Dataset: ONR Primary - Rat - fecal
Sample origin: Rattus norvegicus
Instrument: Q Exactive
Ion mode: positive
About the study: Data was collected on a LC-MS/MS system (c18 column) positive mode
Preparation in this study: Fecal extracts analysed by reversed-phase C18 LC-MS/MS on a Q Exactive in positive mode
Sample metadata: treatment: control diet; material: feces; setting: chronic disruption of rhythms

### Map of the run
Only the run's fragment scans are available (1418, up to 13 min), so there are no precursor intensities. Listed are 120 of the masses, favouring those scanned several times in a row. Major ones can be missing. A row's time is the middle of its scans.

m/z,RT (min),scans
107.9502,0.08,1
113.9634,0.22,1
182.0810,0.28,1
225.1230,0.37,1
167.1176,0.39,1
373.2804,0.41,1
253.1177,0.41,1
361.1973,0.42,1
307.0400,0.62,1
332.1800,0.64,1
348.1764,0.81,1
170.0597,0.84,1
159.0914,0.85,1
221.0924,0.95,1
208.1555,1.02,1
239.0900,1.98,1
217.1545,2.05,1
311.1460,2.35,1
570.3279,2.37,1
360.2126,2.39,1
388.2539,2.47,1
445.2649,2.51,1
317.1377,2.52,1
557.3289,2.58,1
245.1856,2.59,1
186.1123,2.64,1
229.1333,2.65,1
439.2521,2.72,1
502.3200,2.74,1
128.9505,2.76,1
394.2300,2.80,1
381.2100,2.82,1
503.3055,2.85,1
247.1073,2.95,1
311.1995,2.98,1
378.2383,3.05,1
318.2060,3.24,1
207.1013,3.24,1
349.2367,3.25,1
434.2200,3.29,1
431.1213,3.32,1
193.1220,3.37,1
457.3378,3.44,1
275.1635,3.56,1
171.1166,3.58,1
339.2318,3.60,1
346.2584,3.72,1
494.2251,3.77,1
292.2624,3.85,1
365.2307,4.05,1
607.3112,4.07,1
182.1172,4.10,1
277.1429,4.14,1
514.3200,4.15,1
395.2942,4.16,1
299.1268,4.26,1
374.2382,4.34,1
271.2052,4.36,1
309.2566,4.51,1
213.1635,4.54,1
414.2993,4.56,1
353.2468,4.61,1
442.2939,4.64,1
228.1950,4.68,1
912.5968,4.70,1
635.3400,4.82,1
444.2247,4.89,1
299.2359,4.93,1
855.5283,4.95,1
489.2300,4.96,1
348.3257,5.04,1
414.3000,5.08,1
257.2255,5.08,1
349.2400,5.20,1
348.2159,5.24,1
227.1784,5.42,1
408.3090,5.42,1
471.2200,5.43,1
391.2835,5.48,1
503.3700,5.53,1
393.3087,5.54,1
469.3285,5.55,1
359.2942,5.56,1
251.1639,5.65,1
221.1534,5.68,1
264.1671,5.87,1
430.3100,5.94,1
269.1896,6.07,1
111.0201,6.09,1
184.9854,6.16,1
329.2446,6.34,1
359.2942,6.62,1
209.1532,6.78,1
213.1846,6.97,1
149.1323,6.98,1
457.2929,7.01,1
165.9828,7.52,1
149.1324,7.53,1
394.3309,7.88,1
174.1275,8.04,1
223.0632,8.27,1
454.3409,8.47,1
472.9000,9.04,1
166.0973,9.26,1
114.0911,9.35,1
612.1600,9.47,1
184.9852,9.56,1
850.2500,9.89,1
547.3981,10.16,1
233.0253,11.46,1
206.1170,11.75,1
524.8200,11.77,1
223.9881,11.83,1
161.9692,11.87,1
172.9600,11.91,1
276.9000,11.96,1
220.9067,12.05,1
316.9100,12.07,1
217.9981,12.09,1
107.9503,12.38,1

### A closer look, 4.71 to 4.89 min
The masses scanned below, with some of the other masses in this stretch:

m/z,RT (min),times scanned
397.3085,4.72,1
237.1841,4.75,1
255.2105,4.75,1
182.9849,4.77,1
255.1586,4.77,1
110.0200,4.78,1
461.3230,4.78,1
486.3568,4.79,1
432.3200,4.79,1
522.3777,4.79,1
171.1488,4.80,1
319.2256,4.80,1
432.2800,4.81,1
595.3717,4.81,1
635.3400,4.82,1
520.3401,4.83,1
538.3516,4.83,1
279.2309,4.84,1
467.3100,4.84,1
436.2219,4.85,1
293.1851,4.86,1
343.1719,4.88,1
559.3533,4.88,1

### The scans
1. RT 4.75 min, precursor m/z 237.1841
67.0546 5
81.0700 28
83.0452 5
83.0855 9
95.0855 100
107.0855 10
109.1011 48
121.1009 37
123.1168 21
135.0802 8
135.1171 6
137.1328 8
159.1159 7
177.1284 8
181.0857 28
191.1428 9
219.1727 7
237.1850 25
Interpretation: The ion is C15H25O2+.
Fragment ions: 67.0546 = C5H7+ loss of C10H18O2; 81.0700 = C6H9+ loss of C9H16O2; 83.0855 = C6H11+ loss of C9H14O2; 95.0855 = C7H11+ loss of C8H14O2; 107.0855 = C8H11+ loss of C7H14O2; 109.1011 = C8H13+ loss of C7H12O2; 121.1009 = C9H13+ loss of C6H12O2; 123.1168 = C9H15+ loss of C6H10O2; 135.0802 = C9H11O+ loss of C6H14O; 135.1171 = C10H15+ loss of C5H10O2; 137.1328 = C10H17+ loss of C5H8O2; 159.1159 = C12H15+; 191.1428 = C13H19O+ loss of C2H6O; 237.1850 = C15H25O2+ (precursor)

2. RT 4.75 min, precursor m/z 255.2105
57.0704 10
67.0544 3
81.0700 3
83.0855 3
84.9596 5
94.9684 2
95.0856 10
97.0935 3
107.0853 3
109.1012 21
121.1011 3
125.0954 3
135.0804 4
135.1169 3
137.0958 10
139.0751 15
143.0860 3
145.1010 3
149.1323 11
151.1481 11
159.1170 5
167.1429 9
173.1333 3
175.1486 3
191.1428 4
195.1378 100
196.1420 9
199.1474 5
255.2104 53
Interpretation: The ion is C19H27+. This scan alone may not settle the call. Much of the strong signal is not assigned to this ion.

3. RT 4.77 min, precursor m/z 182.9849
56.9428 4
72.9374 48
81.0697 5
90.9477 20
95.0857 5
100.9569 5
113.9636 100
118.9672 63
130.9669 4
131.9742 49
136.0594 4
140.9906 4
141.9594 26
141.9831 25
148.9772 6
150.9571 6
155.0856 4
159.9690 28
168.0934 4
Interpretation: Reads as inorganic or metal-containing ion.

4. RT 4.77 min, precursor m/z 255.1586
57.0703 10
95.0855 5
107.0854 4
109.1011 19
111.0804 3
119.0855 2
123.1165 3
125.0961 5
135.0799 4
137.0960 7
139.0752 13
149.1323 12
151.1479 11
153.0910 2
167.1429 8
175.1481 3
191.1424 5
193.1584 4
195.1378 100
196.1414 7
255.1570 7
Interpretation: The ion is C14H23O4+.
Fragment ions: 57.0703 = C4H9+ loss of C10H14O4; 95.0855 = C7H11+ loss of C7H12O4; 109.1011 = C8H13+ loss of C6H10O4; 125.0961 = C8H13O+ loss of C6H10O3; 135.0799 = C9H11O+ loss of C5H12O3; 137.0960 = C9H13O+ loss of C5H10O3; 139.0752 = C8H11O2+ loss of C6H12O2; 149.1323 = C11H17+ loss of C3H6O4; 151.1479 = C11H19+ loss of C3H4O4; 167.1429 = C11H19O+ loss of C3H4O3; 191.1424 = C13H19O+ loss of CH2O2 + H2O; 193.1584 = C13H21O+ loss of CH2O3; 195.1378 = C12H19O2+ loss of C2H4O2; 255.1570 = C14H23O4+ (precursor)

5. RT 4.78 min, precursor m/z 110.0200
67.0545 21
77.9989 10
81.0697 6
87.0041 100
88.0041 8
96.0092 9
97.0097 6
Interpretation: Unknown.

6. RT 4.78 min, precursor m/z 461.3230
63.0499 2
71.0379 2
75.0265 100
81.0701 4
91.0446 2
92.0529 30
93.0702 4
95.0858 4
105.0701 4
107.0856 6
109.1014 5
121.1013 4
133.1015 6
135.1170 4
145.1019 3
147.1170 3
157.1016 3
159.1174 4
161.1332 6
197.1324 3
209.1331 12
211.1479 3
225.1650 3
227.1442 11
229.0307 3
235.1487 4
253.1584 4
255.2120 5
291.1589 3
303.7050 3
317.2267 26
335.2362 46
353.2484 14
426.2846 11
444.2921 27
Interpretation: Small ions: 161.1332 C12H17+, 133.1015 C10H13+, 109.1014 C8H13+, 107.0856 C8H11+.

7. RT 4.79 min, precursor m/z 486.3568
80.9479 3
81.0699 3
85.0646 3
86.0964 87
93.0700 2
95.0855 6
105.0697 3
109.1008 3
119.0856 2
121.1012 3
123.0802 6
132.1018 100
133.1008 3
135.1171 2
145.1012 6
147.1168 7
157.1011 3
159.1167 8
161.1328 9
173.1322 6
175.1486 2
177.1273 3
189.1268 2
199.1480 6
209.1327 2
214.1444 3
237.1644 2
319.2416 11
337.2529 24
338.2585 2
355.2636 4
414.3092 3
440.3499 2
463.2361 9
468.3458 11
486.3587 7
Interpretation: Likely formula C30H51NO6 ([M+H-2H2O]+, ion C30H48NO4+). Class: Steroids and steroid derivatives.
Fragment ions: 86.0964 = C5H12N+; 95.0855 = C7H11+; 123.0802 = C8H11O+; 132.1018 = C6H14NO2+; 145.1012 = C11H13+; 147.1168 = C11H15+; 159.1167 = C12H15+; 161.1328 = C12H17+; 173.1322 = C13H17+; 199.1480 = C15H19+; 337.2529 = C24H33O+ loss of C6H15NO3; 468.3458 = C30H46NO3+ loss of H2O; 486.3587 = C30H48NO4+ (precursor)
Chance of each structure for C30H51NO6 [M+H-2H2O]+: 0.14 CC(C)CC(NC(=O)CCC(C)C1CCC2C3C(O)C(O)C4CC(O)CCC4(C)C3CCC12C)C(=O)O (in silico); 0.06 Ile/Leu-gMCA, CCC(C)C(NC(=O)CCC(C)C1CCC2C3C(O)C(O)C4CC(O)CCC4(C)C3CCC12C)C(=O)O (in silico); 0.80 other

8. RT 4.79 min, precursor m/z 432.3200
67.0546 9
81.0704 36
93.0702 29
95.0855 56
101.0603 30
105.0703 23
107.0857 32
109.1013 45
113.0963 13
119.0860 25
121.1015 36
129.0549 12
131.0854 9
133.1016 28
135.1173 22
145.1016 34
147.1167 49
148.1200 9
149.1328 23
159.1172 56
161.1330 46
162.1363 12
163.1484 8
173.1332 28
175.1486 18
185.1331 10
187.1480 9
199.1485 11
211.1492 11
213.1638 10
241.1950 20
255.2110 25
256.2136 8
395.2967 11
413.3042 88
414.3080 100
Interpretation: Small ions: 173.1332 C13H17+, 163.1484 C12H19+, 161.1330 C12H17+, 159.1172 C12H15+, 149.1328 C11H17+, 147.1167 C11H15+, 145.1016 C11H13+, 135.1173 C10H15+, 133.1016 C10H13+, 131.0854 C10H11+, 129.0549 C6H9O3+, 121.1015 C9H13+, 119.0860 C9H11+, 113.0963 C7H13O+, 109.1013 C8H13+, 107.0857 C8H11+, 105.0703 C8H9+, 101.0603 C5H9O2+, 95.0855 C7H11+, 93.0702 C7H9+, 81.0704 C6H9+, 67.0546 C5H7+.

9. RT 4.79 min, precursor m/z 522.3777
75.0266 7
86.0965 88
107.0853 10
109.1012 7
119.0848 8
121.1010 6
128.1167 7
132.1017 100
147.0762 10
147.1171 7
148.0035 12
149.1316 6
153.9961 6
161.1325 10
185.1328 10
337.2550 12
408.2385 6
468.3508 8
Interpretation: Comes out with scan 7, and together they fit one molecule, C30H51NO6, as [M+H-2H2O]+ there and [M+H]+ here. The ion is then C30H52NO6+.
Fragment ions: 86.0965 = C5H12N+; 107.0853 = C8H11+; 109.1012 = C8H13+; 119.0848 = C9H11+; 121.1010 = C9H13+; 132.1017 = C6H14NO2+; 147.1171 = C11H15+; 149.1316 = C11H17+; 161.1325 = C12H17+; 185.1328 = C14H17+; 408.2385 = C22H34NO6+ loss of C8H18
Chance of each structure for C30H51NO6 [M+H]+: 0.20 CC(C)CC(NC(=O)CCC(C)C1CCC2C3C(O)C(O)C4CC(O)CCC4(C)C3CCC12C)C(=O)O (in silico); 0.03 Ile/Leu-gMCA, CCC(C)C(NC(=O)CCC(C)C1CCC2C3C(O)C(O)C4CC(O)CCC4(C)C3CCC12C)C(=O)O (in silico); 0.77 other

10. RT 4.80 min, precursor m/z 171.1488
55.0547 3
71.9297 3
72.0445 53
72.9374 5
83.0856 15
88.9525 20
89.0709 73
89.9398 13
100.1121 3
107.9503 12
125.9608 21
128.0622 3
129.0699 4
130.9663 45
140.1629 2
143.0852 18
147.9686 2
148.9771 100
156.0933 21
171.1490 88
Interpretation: Tentative composition C9H19N2O+.

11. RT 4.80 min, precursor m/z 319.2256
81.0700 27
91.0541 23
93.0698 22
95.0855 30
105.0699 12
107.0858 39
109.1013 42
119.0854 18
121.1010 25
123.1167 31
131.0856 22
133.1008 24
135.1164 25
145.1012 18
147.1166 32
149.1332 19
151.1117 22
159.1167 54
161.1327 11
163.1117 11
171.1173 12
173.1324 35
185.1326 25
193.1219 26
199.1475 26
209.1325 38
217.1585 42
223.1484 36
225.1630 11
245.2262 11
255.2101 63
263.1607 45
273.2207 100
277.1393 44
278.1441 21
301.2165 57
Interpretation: The ion is C20H31O3+. Class: Prenol lipids.
Fragment ions: 81.0700 = C6H9+; 91.0541 = C7H7+; 93.0698 = C7H9+; 95.0855 = C7H11+; 105.0699 = C8H9+; 107.0858 = C8H11+; 109.1013 = C8H13+; 119.0854 = C9H11+; 121.1010 = C9H13+ loss of C11H18O3; 123.1167 = C9H15+ loss of C11H16O3; 131.0856 = C10H11+ loss of C10H20O3; 133.1008 = C10H13+ loss of C10H18O3; 135.1164 = C10H15+ loss of C10H16O3; 145.1012 = C11H13+ loss of C9H18O3; 147.1166 = C11H15+ loss of C9H16O3; 149.1332 = C11H17+ loss of C9H14O3; 151.1117 = C10H15O+ loss of C10H16O2; 159.1167 = C12H15+ loss of C8H16O3; 161.1327 = C12H17+ loss of C8H14O3; 163.1117 = C11H15O+ loss of C9H16O2; 171.1173 = C13H15+ loss of C7H16O3; 173.1324 = C13H17+ loss of C7H14O3; 185.1326 = C14H17+ loss of C6H14O3; 193.1219 = C12H17O2+ loss of C8H14O; 199.1475 = C15H19+ loss of C5H12O3; 217.1585 = C15H21O+ loss of C5H10O2; 223.1484 = C17H19+; 225.1630 = C17H21+; 245.2262 = C18H29+ loss of C2H2O3; 255.2101 = C19H27+ loss of CH2O2 + H2O; 273.2207 = C19H29O+ loss of CH2O2; 301.2165 = C20H29O2+ loss of H2O

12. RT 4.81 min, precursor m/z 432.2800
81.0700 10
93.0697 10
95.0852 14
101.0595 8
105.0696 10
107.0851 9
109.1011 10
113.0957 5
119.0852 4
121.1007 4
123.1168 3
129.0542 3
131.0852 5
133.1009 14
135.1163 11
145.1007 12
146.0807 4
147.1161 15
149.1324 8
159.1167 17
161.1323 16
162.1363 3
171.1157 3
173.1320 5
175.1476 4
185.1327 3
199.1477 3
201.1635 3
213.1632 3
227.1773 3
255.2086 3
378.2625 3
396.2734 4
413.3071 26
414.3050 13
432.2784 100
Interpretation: Tentative composition C24H40NaO5+. The selected precursor is its M+1 isotope peak.

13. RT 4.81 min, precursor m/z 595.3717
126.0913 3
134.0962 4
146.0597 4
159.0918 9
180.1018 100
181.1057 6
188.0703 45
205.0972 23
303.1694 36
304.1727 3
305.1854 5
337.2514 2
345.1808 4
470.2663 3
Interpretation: [M+H]+ of C35H50N2O6; probably Trp-CA, CC(CCC(=O)NC(Cc1c[nH]c2ccccc12)C(=O)O)C1CCC2C3C(O)CC4CC(O)CCC4(C)C3CC(O)C12C or a near isomer. Class: Steroids and steroid derivatives.
Fragment ions: 146.0597 = C9H8NO+; 159.0918 = C10H11N2+; 180.1018 = C10H14NO2+; 188.0703 = C11H10NO2+; 205.0972 = C11H13N2O2+; 303.1694 = C17H23N2O3+; 305.1854 = C17H25N2O3+; 345.1808 = C19H25N2O4+
Chance of each structure for C35H50N2O6 [M+H]+: 0.21 Trp-CA, CC(CCC(=O)NC(Cc1c[nH]c2ccccc12)C(=O)O)C1CCC2C3C(O)CC4CC(O)CCC4(C)C3CC(O)C12C; 0.79 other

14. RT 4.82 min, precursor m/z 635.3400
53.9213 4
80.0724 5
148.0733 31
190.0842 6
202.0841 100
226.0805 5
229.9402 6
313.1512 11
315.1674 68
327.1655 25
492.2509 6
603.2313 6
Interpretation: Tentative composition C33H48N4NaO7+.
Fragment ions: 148.0733 = C7H11NNaO+; 190.0842 = C9H13NNaO2+; 202.0841 = C10H13NNaO2+; 226.0805 = C7H13N3NaO4+; 327.1655 = C14H23N4O5+

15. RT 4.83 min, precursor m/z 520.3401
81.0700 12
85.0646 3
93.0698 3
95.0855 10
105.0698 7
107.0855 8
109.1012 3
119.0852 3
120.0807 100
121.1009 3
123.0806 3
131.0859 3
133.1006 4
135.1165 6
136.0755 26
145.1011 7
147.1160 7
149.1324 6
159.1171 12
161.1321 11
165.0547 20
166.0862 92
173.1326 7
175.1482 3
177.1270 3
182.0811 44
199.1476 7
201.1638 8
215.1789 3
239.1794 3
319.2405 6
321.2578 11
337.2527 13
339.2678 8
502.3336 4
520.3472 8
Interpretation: Tentative composition C33H46NO4+. Class: Steroids and steroid derivatives.
Fragment ions: 81.0700 = C6H9+; 95.0855 = C7H11+; 105.0698 = C8H9+; 107.0855 = C8H11+; 120.0807 = C8H10N+; 135.1165 = C10H15+; 136.0755 = C8H10NO+; 145.1011 = C11H13+; 147.1160 = C11H15+; 149.1324 = C11H17+; 159.1171 = C12H15+; 161.1321 = C12H17+; 165.0547 = C9H9O3+; 166.0862 = C9H12NO2+; 173.1326 = C13H17+; 182.0811 = C9H12NO3+; 199.1476 = C15H19+; 201.1638 = C15H21+; 319.2405 = C24H31+; 321.2578 = C24H33+ loss of C9H13NO4; 337.2527 = C24H33O+ loss of C9H13NO3; 339.2678 = C24H35O+ loss of C9H11NO3; 520.3472 = C33H46NO4+ (precursor)

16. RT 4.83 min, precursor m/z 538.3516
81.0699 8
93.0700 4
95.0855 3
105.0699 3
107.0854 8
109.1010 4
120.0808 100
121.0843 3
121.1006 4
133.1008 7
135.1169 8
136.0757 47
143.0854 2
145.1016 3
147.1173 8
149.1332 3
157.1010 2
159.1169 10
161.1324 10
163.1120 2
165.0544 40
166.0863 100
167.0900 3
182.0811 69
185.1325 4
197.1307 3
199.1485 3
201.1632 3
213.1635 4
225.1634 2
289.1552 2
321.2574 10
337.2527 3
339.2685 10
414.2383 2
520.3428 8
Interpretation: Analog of Phenylalanine conjugated chenodeoxycholic acid (CC(CCC(=O)NC(Cc1ccccc1)C(=O)O)C1CCC2C3C(O)CC4CC(O)CCC4(C)C3CCC12C); mass difference -2.0157, -H2. Formula C33H47NO5, [M+H]+. The link is tentative.
Fragment ions: 81.0699 = C6H9+; 93.0700 = C7H9+; 95.0855 = C7H11+; 105.0699 = C8H9+; 107.0854 = C8H11+; 109.1010 = C8H13+; 120.0808 = C8H10N+; 121.1006 = C9H13+; 133.1008 = C10H13+; 135.1169 = C10H15+; 136.0757 = C8H10NO+; 143.0854 = C11H11+; 145.1016 = C11H13+; 147.1173 = C11H15+; 149.1332 = C11H17+; 157.1010 = C12H13+; 159.1169 = C12H15+; 161.1324 = C12H17+; 165.0544 = C9H9O3+; 166.0863 = C9H12NO2+; 182.0811 = C9H12NO3+; 185.1325 = C14H17+; 199.1485 = C15H19+; 201.1632 = C15H21+; 213.1635 = C16H21+; 225.1634 = C17H21+; 321.2574 = C24H33+; 337.2527 = C24H33O+; 339.2685 = C24H35O+ loss of C9H13NO4; 520.3428 = C33H46NO4+ loss of H2O

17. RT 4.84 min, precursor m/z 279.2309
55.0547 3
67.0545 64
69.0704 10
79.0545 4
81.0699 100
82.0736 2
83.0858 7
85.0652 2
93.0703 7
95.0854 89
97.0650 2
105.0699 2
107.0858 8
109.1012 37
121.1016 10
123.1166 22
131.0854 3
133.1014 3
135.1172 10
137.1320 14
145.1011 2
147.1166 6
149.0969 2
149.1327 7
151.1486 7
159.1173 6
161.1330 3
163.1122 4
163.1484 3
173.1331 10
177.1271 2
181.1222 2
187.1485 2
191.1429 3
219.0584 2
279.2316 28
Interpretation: The ion is C18H31O2+. Class: Fatty Acyls.
Fragment ions: 67.0545 = C5H7+; 69.0704 = C5H9+; 81.0699 = C6H9+ loss of C12H22O2; 83.0858 = C6H11+ loss of C12H20O2; 93.0703 = C7H9+ loss of C11H22O2; 95.0854 = C7H11+ loss of C11H20O2; 107.0858 = C8H11+ loss of C10H20O2; 109.1012 = C8H13+ loss of C10H18O2; 121.1016 = C9H13+ loss of C9H18O2; 123.1166 = C9H15+ loss of C9H16O2; 135.1172 = C10H15+ loss of C8H16O2; 137.1320 = C10H17+ loss of C8H14O2; 147.1166 = C11H15+ loss of C7H16O2; 149.1327 = C11H17+ loss of C7H14O2; 151.1486 = C11H19+ loss of C7H12O2; 279.2316 = C18H31O2+ (precursor)

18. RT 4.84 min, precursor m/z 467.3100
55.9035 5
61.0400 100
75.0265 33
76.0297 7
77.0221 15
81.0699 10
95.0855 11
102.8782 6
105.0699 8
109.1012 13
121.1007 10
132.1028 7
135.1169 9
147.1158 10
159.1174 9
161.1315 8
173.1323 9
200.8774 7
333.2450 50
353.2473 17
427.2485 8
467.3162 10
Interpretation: Small ions: 173.1323 C13H17+, 159.1174 C12H15+, 135.1169 C10H15+, 121.1007 C9H13+, 109.1012 C8H13+, 105.0699 C8H9+, 95.0855 C7H11+, 81.0699 C6H9+.

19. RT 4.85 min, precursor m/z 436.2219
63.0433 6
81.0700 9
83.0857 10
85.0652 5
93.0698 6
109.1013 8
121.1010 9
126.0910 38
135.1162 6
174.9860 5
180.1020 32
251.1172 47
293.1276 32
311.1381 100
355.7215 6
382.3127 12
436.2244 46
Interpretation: Formula candidates: C25H30N3O4+, score 0.78. If right, neutral C25H29N3O4, [M+H]+. If C25H30N3O4+: peaks explained: 311.1381 C18H19N2O3+, 293.1276 C18H17N2O2+, 251.1172 C16H15N2O+, 180.1020 C10H14NO2+, 135.1162 C10H15+, 126.0910 C7H12NO+, 121.1010 C9H13+, 109.1013 C8H13+, 93.0698 C7H9+, 85.0652 C5H9O+, 83.0857 C6H11+, 81.0700 C6H9+, 63.0433 C2H7O2+.

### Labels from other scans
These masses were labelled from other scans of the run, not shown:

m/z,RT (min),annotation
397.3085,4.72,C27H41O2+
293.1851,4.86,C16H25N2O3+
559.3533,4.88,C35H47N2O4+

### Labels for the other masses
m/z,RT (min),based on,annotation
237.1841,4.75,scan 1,C15H25O2+
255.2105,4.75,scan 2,probably C19H27+ (the spectrum may be mixed)
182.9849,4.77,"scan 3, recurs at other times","probably an inorganic or metal-containing ion (perhaps background, or a peak's tail)"
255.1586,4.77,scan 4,C14H23O4+
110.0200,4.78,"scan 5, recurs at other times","unassigned (perhaps background, or a peak's tail)"
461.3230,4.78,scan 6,unassigned
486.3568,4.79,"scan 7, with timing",probably [M+H-2H2O]+ of the molecule that gives 522.3777 (C30H51NO6)
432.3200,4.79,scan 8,unassigned
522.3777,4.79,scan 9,probably C30H51NO6 [M+H]+
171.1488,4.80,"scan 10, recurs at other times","tentatively C9H19N2O+ (perhaps background, or a peak's tail)"
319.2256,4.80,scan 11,C20H31O3+
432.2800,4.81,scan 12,perhaps an isotope peak of C24H40NaO5+
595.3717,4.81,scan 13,"likely Trp-CA or an isomer, C35H50N2O6 [M+H]+"
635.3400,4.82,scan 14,tentatively C33H48N4NaO7+
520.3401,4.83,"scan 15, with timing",probably [M+H-H2O]+ of the molecule that gives 538.3516 (C33H47NO5)
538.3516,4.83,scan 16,probably C33H47NO5 [M+H]+
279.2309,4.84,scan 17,C18H31O2+
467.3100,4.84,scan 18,unassigned
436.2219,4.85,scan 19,unassigned
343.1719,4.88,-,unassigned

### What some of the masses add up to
- At 4.79 min, 2 masses probably come from one molecule, C30H51NO6: 522.3777 [M+H]+ and 486.3568 [M+H-2H2O]+.
- At 4.83 min, 2 masses probably come from one molecule, C33H47NO5: 538.3516 [M+H]+ and 520.3401 [M+H-H2O]+.